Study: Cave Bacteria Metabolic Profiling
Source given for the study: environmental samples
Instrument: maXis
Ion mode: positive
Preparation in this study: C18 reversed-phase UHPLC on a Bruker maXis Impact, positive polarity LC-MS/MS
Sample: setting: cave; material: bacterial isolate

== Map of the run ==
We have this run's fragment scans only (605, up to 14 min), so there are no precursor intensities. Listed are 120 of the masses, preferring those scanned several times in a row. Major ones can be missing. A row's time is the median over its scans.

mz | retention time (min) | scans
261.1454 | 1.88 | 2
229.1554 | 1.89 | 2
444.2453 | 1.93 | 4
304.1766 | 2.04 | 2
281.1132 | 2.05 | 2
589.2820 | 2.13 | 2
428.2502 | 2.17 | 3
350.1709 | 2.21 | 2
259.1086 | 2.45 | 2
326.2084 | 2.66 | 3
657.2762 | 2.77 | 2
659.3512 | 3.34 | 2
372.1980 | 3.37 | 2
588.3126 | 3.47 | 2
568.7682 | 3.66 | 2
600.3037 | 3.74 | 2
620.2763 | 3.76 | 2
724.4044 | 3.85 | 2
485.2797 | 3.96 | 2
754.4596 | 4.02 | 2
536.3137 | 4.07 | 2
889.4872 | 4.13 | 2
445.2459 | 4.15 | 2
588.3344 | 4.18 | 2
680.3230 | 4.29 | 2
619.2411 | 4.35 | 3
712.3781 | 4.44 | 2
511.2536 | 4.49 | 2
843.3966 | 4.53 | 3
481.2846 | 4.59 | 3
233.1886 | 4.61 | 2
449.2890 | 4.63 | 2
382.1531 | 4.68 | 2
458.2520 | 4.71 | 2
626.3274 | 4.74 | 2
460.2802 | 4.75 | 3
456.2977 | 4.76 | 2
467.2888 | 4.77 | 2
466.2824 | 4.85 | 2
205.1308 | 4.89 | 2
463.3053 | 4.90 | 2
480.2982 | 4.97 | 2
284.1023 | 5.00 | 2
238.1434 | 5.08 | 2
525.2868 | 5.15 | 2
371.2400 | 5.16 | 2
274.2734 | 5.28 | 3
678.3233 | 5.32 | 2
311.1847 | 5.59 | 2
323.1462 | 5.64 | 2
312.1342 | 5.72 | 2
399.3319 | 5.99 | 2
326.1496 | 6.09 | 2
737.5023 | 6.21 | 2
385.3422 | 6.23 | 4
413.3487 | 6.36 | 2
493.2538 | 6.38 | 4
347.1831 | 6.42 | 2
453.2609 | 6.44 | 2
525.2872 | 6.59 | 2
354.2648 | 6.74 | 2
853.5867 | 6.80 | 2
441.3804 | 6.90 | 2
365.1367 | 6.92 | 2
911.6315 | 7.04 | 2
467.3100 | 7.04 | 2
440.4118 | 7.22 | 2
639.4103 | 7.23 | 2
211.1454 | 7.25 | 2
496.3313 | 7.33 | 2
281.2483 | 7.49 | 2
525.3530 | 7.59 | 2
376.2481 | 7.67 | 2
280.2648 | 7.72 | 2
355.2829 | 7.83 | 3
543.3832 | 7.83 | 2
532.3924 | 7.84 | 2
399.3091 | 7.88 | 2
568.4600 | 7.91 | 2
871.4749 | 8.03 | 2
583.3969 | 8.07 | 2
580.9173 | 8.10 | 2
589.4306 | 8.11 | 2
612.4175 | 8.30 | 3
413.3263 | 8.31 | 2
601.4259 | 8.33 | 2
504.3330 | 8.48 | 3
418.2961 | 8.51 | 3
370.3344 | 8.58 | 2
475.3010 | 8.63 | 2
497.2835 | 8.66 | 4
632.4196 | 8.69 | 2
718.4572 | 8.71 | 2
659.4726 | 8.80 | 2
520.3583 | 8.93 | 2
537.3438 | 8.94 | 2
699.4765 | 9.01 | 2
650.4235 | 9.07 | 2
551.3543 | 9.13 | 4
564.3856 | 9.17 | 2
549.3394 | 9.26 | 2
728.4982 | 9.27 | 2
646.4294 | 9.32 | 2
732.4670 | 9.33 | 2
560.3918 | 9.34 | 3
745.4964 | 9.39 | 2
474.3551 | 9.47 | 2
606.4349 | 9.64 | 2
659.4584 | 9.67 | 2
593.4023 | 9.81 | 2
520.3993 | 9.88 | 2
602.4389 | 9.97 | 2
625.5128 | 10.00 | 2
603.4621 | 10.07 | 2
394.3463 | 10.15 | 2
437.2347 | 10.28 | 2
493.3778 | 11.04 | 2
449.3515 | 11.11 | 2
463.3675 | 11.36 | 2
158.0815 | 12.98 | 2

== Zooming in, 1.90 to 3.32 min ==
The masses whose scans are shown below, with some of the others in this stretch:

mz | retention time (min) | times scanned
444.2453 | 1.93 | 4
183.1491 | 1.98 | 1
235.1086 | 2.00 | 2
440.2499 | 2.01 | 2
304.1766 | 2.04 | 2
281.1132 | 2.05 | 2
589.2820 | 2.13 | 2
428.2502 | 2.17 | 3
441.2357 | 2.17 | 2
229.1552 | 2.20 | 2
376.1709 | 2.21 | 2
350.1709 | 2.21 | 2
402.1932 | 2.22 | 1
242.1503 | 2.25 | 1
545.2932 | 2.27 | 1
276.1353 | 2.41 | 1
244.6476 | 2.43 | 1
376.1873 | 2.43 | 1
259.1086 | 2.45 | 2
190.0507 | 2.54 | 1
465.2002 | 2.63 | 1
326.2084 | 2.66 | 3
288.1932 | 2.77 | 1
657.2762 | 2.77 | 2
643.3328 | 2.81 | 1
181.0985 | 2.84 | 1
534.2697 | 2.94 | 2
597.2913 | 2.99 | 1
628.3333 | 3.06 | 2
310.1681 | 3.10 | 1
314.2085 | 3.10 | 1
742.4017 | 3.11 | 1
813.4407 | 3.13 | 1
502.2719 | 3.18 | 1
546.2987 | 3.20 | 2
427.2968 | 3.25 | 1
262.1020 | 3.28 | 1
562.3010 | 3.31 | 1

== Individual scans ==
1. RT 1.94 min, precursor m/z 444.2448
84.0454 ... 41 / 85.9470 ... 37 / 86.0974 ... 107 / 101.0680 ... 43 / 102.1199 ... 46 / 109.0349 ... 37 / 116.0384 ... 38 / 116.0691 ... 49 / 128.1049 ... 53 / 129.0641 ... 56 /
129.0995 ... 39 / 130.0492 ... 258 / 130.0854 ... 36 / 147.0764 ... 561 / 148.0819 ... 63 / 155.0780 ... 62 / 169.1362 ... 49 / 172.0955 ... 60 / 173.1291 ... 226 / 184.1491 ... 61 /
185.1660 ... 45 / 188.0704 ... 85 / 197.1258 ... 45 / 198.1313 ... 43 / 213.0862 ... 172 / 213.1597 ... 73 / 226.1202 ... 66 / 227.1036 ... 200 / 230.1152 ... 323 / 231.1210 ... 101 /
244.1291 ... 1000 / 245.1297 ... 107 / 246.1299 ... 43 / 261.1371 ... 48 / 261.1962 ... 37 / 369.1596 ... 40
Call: C19H34N5O7+; most likely C19H33N5O7 as [M+H]+. No structure assigned. (p = 0.91).
Annotated peaks: 84.0454 C4H6NO+; 86.0974 C5H12N+; 130.0492 C5H8NO3+; 147.0764 C5H11N2O3+; 173.1291 C8H17N2O2+; 185.1660 C10H21N2O+; 188.0704 C11H10NO2+; 197.1258 C5H17N4O4+; 213.0862 C9H13N2O4+; 213.1597 C11H21N2O2+; 227.1036 C10H15N2O4+; 244.1291 C10H18N3O4+
Possible structures for C19H33N5O7 [M+H]+ (probability): 7% CCC(C)C(NC(=O)C(N)CO)C(=O)N1CCCC1C(=O)NC(CCC(N)=O)C(=O)O (in silico); 5% CC(C)CC(NC(=O)C(N)CO)C(=O)N1CCCC1C(=O)NC(CCC(N)=O)C(=O)O (in silico); 88% other

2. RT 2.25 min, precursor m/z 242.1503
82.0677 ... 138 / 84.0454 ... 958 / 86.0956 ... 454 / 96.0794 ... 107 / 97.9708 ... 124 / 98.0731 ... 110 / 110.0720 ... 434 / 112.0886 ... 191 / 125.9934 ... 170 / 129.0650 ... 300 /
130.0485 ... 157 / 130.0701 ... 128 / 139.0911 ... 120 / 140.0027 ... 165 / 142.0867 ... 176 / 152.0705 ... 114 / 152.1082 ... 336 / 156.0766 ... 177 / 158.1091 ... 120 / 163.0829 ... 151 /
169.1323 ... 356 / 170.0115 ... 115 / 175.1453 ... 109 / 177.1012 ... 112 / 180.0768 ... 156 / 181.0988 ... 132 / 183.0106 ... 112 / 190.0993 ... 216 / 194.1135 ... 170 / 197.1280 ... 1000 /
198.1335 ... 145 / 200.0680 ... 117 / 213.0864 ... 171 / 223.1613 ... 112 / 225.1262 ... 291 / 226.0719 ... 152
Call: Tentative composition C11H20N3O3+. May be an in-source fragment. (p = 0.88).
Annotated peaks: 84.0454 C4H6NO+; 86.0956 C5H12N+; 96.0794 C6H10N+; 110.0720 C5H8N3+; 129.0650 C5H9N2O2+; 130.0485 C5H8NO3+; 142.0867 C7H12NO2+; 152.0705 C8H10NO2+; 152.1082 C9H14NO+; 156.0766 C6H10N3O2+; 169.1323 C9H17N2O+; 175.1453 C8H19N2O2+; 177.1012 C10H13N2O+; 180.0768 C8H10N3O2+; 181.0988 C9H13N2O2+; 190.0993 C10H12N3O+; 197.1280 C10H17N2O2+; 225.1262 C11H17N2O3+

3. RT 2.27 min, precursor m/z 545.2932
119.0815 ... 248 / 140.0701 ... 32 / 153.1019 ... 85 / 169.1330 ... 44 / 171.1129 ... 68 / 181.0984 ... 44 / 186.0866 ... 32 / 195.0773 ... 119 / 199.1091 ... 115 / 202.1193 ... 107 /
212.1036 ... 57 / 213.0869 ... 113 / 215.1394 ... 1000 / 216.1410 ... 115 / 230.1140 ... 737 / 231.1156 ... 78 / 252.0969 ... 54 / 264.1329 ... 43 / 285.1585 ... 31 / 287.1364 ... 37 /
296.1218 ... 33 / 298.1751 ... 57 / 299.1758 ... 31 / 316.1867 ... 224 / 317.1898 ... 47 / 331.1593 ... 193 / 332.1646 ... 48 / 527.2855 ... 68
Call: C23H41N6O9+; most likely C23H40N6O9 as [M+H]+. No structure assigned. (p = 0.99).
Annotated peaks: 119.0815 C4H11N2O2+; 153.1019 C8H13N2O+; 169.1330 C9H17N2O+; 171.1129 C8H15N2O2+; 181.0984 C9H13N2O2+; 195.0773 C9H11N2O3+; 199.1091 C9H15N2O3+; 202.1193 C8H16N3O3+; 212.1036 C9H14N3O3+; 215.1394 C10H19N2O3+; 230.1140 C9H16N3O4+; 527.2855 C23H39N6O8+
Possible structures for C23H40N6O9 [M+H]+ (probability): 22% CC(C)C(NC(=O)C1CCCN1C(=O)C(NC(=O)C(CCC(N)=O)NC(=O)C(N)C(C)O)C(C)O)C(=O)O (in silico); 78% other

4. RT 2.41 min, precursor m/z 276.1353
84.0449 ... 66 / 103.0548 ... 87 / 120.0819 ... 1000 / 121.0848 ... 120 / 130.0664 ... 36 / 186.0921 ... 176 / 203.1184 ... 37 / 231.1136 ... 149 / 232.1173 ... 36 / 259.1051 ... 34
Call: [M+H]+ of C14H17N3O3; a weak lead is Cyclo(S-Phe-S-Gln), NC(=O)CCC1NC(=O)C(Cc2ccccc2)NC1=O or something close to it. (p = 0.66). Class: Carboxylic acids and derivatives.
Annotated peaks: 84.0449 C4H6NO+; 103.0548 C8H7+; 120.0819 C8H10N+; 186.0921 C12H12NO+; 231.1136 C13H15N2O2+

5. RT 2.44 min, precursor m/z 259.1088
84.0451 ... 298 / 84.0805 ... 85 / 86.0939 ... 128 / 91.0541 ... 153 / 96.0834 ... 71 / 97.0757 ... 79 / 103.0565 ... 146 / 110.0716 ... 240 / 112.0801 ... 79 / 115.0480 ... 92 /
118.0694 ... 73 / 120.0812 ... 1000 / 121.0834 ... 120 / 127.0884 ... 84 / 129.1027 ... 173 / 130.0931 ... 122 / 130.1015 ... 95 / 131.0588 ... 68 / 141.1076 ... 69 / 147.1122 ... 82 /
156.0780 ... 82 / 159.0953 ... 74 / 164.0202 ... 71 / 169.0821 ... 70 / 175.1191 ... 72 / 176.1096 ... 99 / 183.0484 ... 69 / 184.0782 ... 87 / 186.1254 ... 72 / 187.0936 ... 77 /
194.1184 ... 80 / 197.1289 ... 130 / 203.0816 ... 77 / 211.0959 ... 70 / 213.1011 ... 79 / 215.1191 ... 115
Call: Elutes with scan 4, and together they fit one molecule, C14H17N3O3, as [M+H]+ there and [M+H-NH3]+ here. The ion is then C14H15N2O3+.
Annotated peaks: 84.0451 C4H6NO+; 84.0805 C5H10N+; 91.0541 C7H7+; 97.0757 C5H9N2+; 120.0812 C8H10N+; 127.0884 C6H11N2O+; 131.0588 C8H7N2+; 203.0816 C11H11N2O2+; 213.1011 C13H13N2O+; 215.1191 C13H15N2O+

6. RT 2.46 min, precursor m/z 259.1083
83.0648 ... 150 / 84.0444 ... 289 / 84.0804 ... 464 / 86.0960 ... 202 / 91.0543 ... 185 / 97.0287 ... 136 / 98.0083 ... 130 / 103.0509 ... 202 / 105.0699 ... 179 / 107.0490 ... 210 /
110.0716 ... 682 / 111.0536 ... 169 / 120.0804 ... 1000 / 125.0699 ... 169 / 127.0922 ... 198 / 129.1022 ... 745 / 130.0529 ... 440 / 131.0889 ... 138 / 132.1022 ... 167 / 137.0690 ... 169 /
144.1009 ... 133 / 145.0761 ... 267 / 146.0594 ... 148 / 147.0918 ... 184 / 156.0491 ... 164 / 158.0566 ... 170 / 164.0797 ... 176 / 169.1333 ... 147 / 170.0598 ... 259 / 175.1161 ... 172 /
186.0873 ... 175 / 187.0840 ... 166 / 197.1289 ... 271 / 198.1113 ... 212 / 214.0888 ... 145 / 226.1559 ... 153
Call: Elutes with scan 4, and the two masses fit one molecule, C14H17N3O3, as [M+H]+ there and [M+H-NH3]+ here. That would make the ion C14H15N2O3+.
Annotated peaks: 84.0444 C4H6NO+; 84.0804 C5H10N+; 91.0543 C7H7+; 97.0287 C5H5O2+; 103.0509 C3H7N2O2+; 105.0699 C8H9+; 107.0490 C7H7O+; 111.0536 C5H7N2O+; 120.0804 C8H10N+; 125.0699 C6H9N2O+; 145.0761 C9H9N2+; 146.0594 C9H8NO+; 147.0918 C9H11N2+; 170.0598 C11H8NO+; 214.0888 C13H12NO2+

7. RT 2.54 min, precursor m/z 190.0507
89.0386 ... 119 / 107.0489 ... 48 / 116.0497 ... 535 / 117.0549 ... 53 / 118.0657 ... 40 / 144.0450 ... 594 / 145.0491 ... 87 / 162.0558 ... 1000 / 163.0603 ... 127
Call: [M+H]+ of C10H7NO3, probably Kynurenic acid, O=C(O)c1cc(=O)c2ccccc2[nH]1. (p = 0.77). Class: Quinolines and derivatives.
Annotated peaks: 89.0386 C7H5+; 107.0489 C7H7O+; 116.0497 C8H6N+; 144.0450 C9H6NO+; 162.0558 C9H8NO2+
Possible structures for C10H7NO3 [M+H]+ (probability): 77% Kynurenic acid, O=C(O)c1cc(=O)c2ccccc2[nH]1; 5% 8-hydroxy-2-quinolinecarboxylic acid, O=C(O)c1ccc2cccc(O)c2n1; 18% other

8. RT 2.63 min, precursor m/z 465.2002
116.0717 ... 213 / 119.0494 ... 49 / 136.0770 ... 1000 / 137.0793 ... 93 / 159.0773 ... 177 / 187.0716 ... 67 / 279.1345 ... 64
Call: C21H29N4O8+; most likely C21H28N4O8 as [M+H]+. No structure assigned. (p = 1.00).
Annotated peaks: 116.0717 C5H10NO2+; 119.0494 C8H7O+; 136.0770 C8H10NO+; 159.0773 C6H11N2O3+; 187.0716 C7H11N2O4+; 279.1345 C14H19N2O4+

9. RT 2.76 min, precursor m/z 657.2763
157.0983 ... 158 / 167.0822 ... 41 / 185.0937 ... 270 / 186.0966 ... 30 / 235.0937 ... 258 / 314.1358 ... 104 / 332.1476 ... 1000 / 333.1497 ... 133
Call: Ion formula C27H41N6O13+; adduct and structure open. (p = 0.96).
Annotated peaks: 157.0983 C7H13N2O2+; 167.0822 C8H11N2O2+; 185.0937 C8H13N2O3+

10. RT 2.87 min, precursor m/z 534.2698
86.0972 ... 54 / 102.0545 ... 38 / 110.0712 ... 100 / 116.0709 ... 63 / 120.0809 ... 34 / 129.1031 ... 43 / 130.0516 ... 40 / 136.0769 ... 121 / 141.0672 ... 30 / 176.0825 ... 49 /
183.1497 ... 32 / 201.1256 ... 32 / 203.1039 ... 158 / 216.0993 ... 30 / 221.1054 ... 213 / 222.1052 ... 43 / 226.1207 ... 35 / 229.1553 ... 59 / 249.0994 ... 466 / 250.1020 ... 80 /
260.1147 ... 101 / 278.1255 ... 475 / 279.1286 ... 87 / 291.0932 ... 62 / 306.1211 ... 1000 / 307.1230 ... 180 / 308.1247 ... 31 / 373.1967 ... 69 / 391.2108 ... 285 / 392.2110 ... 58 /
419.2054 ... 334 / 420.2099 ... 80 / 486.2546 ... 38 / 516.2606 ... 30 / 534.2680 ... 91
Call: C24H36N7O7+; most likely C24H35N7O7 as [M+H]+. No structure assigned. (p = 0.98).
Annotated peaks: 86.0972 C5H12N+; 110.0712 C5H8N3+; 116.0709 C5H10NO2+; 129.1031 C6H13N2O+; 136.0769 C8H10NO+; 176.0825 C9H10N3O+; 229.1553 C11H21N2O3+; 306.1211 C13H16N5O4+; 534.2680 C24H36N7O7+ precursor

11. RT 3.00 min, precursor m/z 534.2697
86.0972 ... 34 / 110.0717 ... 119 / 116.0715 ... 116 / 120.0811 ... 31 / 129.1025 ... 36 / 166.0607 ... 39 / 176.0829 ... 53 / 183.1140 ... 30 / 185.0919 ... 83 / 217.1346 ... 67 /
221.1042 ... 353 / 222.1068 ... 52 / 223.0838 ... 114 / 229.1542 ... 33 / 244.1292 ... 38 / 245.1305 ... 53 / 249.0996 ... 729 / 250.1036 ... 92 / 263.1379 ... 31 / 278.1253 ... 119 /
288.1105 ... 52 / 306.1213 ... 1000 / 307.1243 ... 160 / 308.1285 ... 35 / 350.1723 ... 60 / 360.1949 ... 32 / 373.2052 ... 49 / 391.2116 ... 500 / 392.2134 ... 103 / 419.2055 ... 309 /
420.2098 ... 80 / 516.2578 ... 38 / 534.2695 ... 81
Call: C24H36N7O7+; most likely C24H35N7O7 as [M+H]+. No structure assigned. (p = 0.78). Class: Polypeptides.
Annotated peaks: 110.0717 C5H8N3+; 116.0715 C5H10NO2+; 176.0829 C9H10N3O+; 185.0919 C8H13N2O3+; 217.1346 C13H17N2O+; 306.1213 C13H16N5O4+; 534.2695 C24H36N7O7+ precursor
Possible structures for C24H35N7O7 [M+H]+ (probability): 8% CC(C)CC(NC(=O)CNC(=O)C(Cc1cnc[nH]1)NC(=O)C1CCC(=O)N1)C(=O)N1CCCC1C(=O)O (in silico); 5% CCC(C)C(NC(=O)CNC(=O)C(Cc1cnc[nH]1)NC(=O)C1CCC(=O)N1)C(=O)N1CCCC1C(=O)O (in silico); 87% other

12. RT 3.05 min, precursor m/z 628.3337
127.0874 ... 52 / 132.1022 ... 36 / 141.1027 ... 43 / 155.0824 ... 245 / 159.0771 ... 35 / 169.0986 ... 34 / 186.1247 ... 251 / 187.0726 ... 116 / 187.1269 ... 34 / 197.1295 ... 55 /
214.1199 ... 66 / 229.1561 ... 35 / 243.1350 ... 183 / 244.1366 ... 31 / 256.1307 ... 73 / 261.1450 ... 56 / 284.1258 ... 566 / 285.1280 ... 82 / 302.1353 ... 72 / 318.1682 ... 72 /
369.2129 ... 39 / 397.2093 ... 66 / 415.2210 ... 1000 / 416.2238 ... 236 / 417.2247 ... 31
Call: C27H46N7O10+; most likely C27H45N7O10 as [M+H]+. No structure assigned. (p = 0.99).
Annotated peaks: 127.0874 C6H11N2O+; 141.1027 C7H13N2O+; 155.0824 C7H11N2O2+; 186.1247 C8H16N3O2+; 197.1295 C10H17N2O2+; 214.1199 C9H16N3O3+
Possible structures for C27H45N7O10 [M+H]+ (probability): 8% CCC(C)C(NC(=O)C(CCC(=O)O)NC(=O)CNC(=O)C1CCCN1C(=O)C(NC(=O)C(N)CC(N)=O)C(C)C)C(=O)O (in silico); 3% CC(C)CC(NC(=O)C(CCC(=O)O)NC(=O)CNC(=O)C1CCCN1C(=O)C(NC(=O)C(N)CC(N)=O)C(C)C)C(=O)O (in silico); 89% other

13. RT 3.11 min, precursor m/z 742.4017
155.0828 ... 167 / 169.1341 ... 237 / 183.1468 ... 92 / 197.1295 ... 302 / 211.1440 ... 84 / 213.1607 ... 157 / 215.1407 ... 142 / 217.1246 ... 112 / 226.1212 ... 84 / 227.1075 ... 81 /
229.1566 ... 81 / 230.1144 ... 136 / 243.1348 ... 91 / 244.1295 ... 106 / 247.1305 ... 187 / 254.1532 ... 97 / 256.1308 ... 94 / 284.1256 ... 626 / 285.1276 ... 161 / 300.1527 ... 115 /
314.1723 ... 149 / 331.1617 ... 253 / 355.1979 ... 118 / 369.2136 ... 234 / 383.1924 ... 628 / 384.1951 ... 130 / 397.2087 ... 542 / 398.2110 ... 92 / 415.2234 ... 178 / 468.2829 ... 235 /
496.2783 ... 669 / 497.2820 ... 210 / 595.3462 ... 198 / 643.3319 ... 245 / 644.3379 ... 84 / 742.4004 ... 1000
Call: [M+H]+ of C33H55N7O12; a weak lead is CCC(C)C(NC(=O)C(CCC(=O)O)NC(=O)CNC(=O)C1CCCN1C(=O)C(N)C(C)C)C(=O)NC(C(=O)NC(CCC(=O)O)C(=O)O)C(C)C or something close to it. (p = 0.60).
Annotated peaks: 155.0828 C7H11N2O2+; 169.1341 C9H17N2O+; 197.1295 C10H17N2O2+; 211.1440 C11H19N2O2+; 213.1607 C11H21N2O2+; 217.1246 C14H17O2+; 254.1532 C17H20NO+; 643.3319 C28H47N6O11+; 742.4004 C33H56N7O12+ precursor

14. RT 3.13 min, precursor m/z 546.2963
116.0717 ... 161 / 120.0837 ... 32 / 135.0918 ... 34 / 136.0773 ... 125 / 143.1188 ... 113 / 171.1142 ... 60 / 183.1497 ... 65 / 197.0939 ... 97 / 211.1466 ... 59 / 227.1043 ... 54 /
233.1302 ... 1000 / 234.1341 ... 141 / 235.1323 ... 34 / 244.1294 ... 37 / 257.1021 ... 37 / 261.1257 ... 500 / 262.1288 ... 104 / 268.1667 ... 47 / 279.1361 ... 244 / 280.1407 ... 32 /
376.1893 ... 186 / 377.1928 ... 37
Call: [M+H]+ of C27H39N5O7; a weak lead is CC(N)C(=O)NC(C(=O)N1CCCC1C(=O)NC(Cc1ccc(O)cc1)C(=O)N1CCCC1C(=O)O)C(C)C or something close to it. (p = 0.62).
Annotated peaks: 116.0717 C5H10NO2+; 136.0773 C8H10NO+; 143.1188 C7H15N2O+; 171.1142 C8H15N2O2+; 183.1497 C10H19N2O+

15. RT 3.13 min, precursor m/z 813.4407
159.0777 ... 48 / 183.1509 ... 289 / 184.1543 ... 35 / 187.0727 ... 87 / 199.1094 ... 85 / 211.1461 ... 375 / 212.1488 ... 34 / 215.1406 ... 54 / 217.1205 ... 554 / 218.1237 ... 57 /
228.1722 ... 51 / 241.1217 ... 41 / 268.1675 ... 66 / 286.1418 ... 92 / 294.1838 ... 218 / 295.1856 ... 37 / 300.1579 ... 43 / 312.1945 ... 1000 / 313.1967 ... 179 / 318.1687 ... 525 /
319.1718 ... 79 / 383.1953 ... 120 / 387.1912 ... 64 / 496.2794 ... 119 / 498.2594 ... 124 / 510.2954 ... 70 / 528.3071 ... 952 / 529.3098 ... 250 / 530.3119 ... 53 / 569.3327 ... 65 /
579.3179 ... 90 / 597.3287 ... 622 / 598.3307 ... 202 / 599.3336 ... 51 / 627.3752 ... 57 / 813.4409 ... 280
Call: Tentative composition C36H61N8O13+. This scan alone may not settle the call. (p = 0.62).
Annotated peaks: 159.0777 C6H11N2O3+; 183.1509 C10H19N2O+; 199.1094 C9H15N2O3+; 215.1406 C10H19N2O3+; 813.4409 C36H61N8O13+ precursor

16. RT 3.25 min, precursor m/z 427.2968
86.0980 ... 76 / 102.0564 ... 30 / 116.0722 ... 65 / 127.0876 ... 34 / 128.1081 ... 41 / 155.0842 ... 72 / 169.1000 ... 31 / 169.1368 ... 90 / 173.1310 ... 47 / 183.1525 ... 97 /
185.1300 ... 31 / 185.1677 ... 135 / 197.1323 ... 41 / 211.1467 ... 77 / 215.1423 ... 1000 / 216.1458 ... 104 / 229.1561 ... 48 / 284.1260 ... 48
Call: Fragments with one fitting formula: 116.0722 C5H10NO2+, 86.0980 C5H12N+.

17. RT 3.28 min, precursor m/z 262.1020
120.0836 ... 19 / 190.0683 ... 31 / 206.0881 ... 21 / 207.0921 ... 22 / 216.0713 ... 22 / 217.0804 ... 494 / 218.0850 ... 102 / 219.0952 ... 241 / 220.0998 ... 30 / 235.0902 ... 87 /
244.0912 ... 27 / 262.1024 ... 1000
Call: Formula candidates: C13H16N3OS+ 0.27; C15H17ClNO+ 0.10. Losses from the precursor: HCN to 235.0902, HNCO to 219.0952, CH3NO to 217.0804.

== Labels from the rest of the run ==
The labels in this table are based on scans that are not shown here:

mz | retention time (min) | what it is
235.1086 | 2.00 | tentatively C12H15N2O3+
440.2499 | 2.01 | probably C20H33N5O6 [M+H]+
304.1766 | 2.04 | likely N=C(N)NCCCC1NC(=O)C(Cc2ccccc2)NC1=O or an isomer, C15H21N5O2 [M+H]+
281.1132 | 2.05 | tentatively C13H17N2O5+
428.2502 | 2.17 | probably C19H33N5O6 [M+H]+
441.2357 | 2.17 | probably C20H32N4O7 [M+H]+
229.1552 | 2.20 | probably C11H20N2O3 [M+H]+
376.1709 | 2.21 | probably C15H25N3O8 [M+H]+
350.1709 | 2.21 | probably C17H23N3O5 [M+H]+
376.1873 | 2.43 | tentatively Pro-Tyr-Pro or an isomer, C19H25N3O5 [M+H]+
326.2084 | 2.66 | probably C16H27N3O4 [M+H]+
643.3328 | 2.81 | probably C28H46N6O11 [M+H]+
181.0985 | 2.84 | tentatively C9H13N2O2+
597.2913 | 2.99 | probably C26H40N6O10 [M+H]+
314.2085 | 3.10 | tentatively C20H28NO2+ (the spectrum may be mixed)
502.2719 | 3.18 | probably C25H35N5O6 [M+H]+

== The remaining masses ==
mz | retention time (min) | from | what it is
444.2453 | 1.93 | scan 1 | probably C19H33N5O7 [M+H]+
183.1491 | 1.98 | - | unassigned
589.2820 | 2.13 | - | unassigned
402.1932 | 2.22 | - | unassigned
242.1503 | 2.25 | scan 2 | tentatively C11H20N3O3+
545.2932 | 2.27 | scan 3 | probably C23H40N6O9 [M+H]+
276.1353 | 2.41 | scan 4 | tentatively Cyclo(S-Phe-S-Gln) or an isomer, C14H17N3O3 [M+H]+
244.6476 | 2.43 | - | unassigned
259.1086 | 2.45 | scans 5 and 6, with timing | probably [M+H-NH3]+ of the molecule that gives 276.1353 (tentatively Cyclo(S-Phe-S-Gln) or an isomer)
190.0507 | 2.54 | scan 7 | likely Kynurenic acid, C10H7NO3 [M+H]+
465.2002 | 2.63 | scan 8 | probably C21H28N4O8 [M+H]+
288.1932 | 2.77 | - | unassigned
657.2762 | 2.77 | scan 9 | C27H41N6O13+
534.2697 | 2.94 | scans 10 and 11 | probably C24H35N7O7 [M+H]+
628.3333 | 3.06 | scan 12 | probably C27H45N7O10 [M+H]+
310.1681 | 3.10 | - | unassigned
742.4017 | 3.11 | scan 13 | tentatively CCC(C)C(NC(=O)C(CCC(=O)O)NC(=O)CNC(=O)C1CCCN1C(=O)C(N)C(C)C)C(=O)NC(C(=O)NC(CCC(=O)O)C(=O)O)C(C)C or an isomer, C33H55N7O12 [M+H]+
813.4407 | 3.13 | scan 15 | tentatively C36H61N8O13+
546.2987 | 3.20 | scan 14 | tentatively CC(N)C(=O)NC(C(=O)N1CCCC1C(=O)NC(Cc1ccc(O)cc1)C(=O)N1CCCC1C(=O)O)C(C)C or an isomer, C27H39N5O7 [M+H]+
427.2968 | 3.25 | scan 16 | unassigned
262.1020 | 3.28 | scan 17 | unassigned
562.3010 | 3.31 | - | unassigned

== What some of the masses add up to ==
- At 2.41 min, 2 masses probably come from one molecule, tentatively Cyclo(S-Phe-S-Gln) or an isomer (C14H17N3O3): 276.1353 [M+H]+ and 259.1086 [M+H-NH3]+.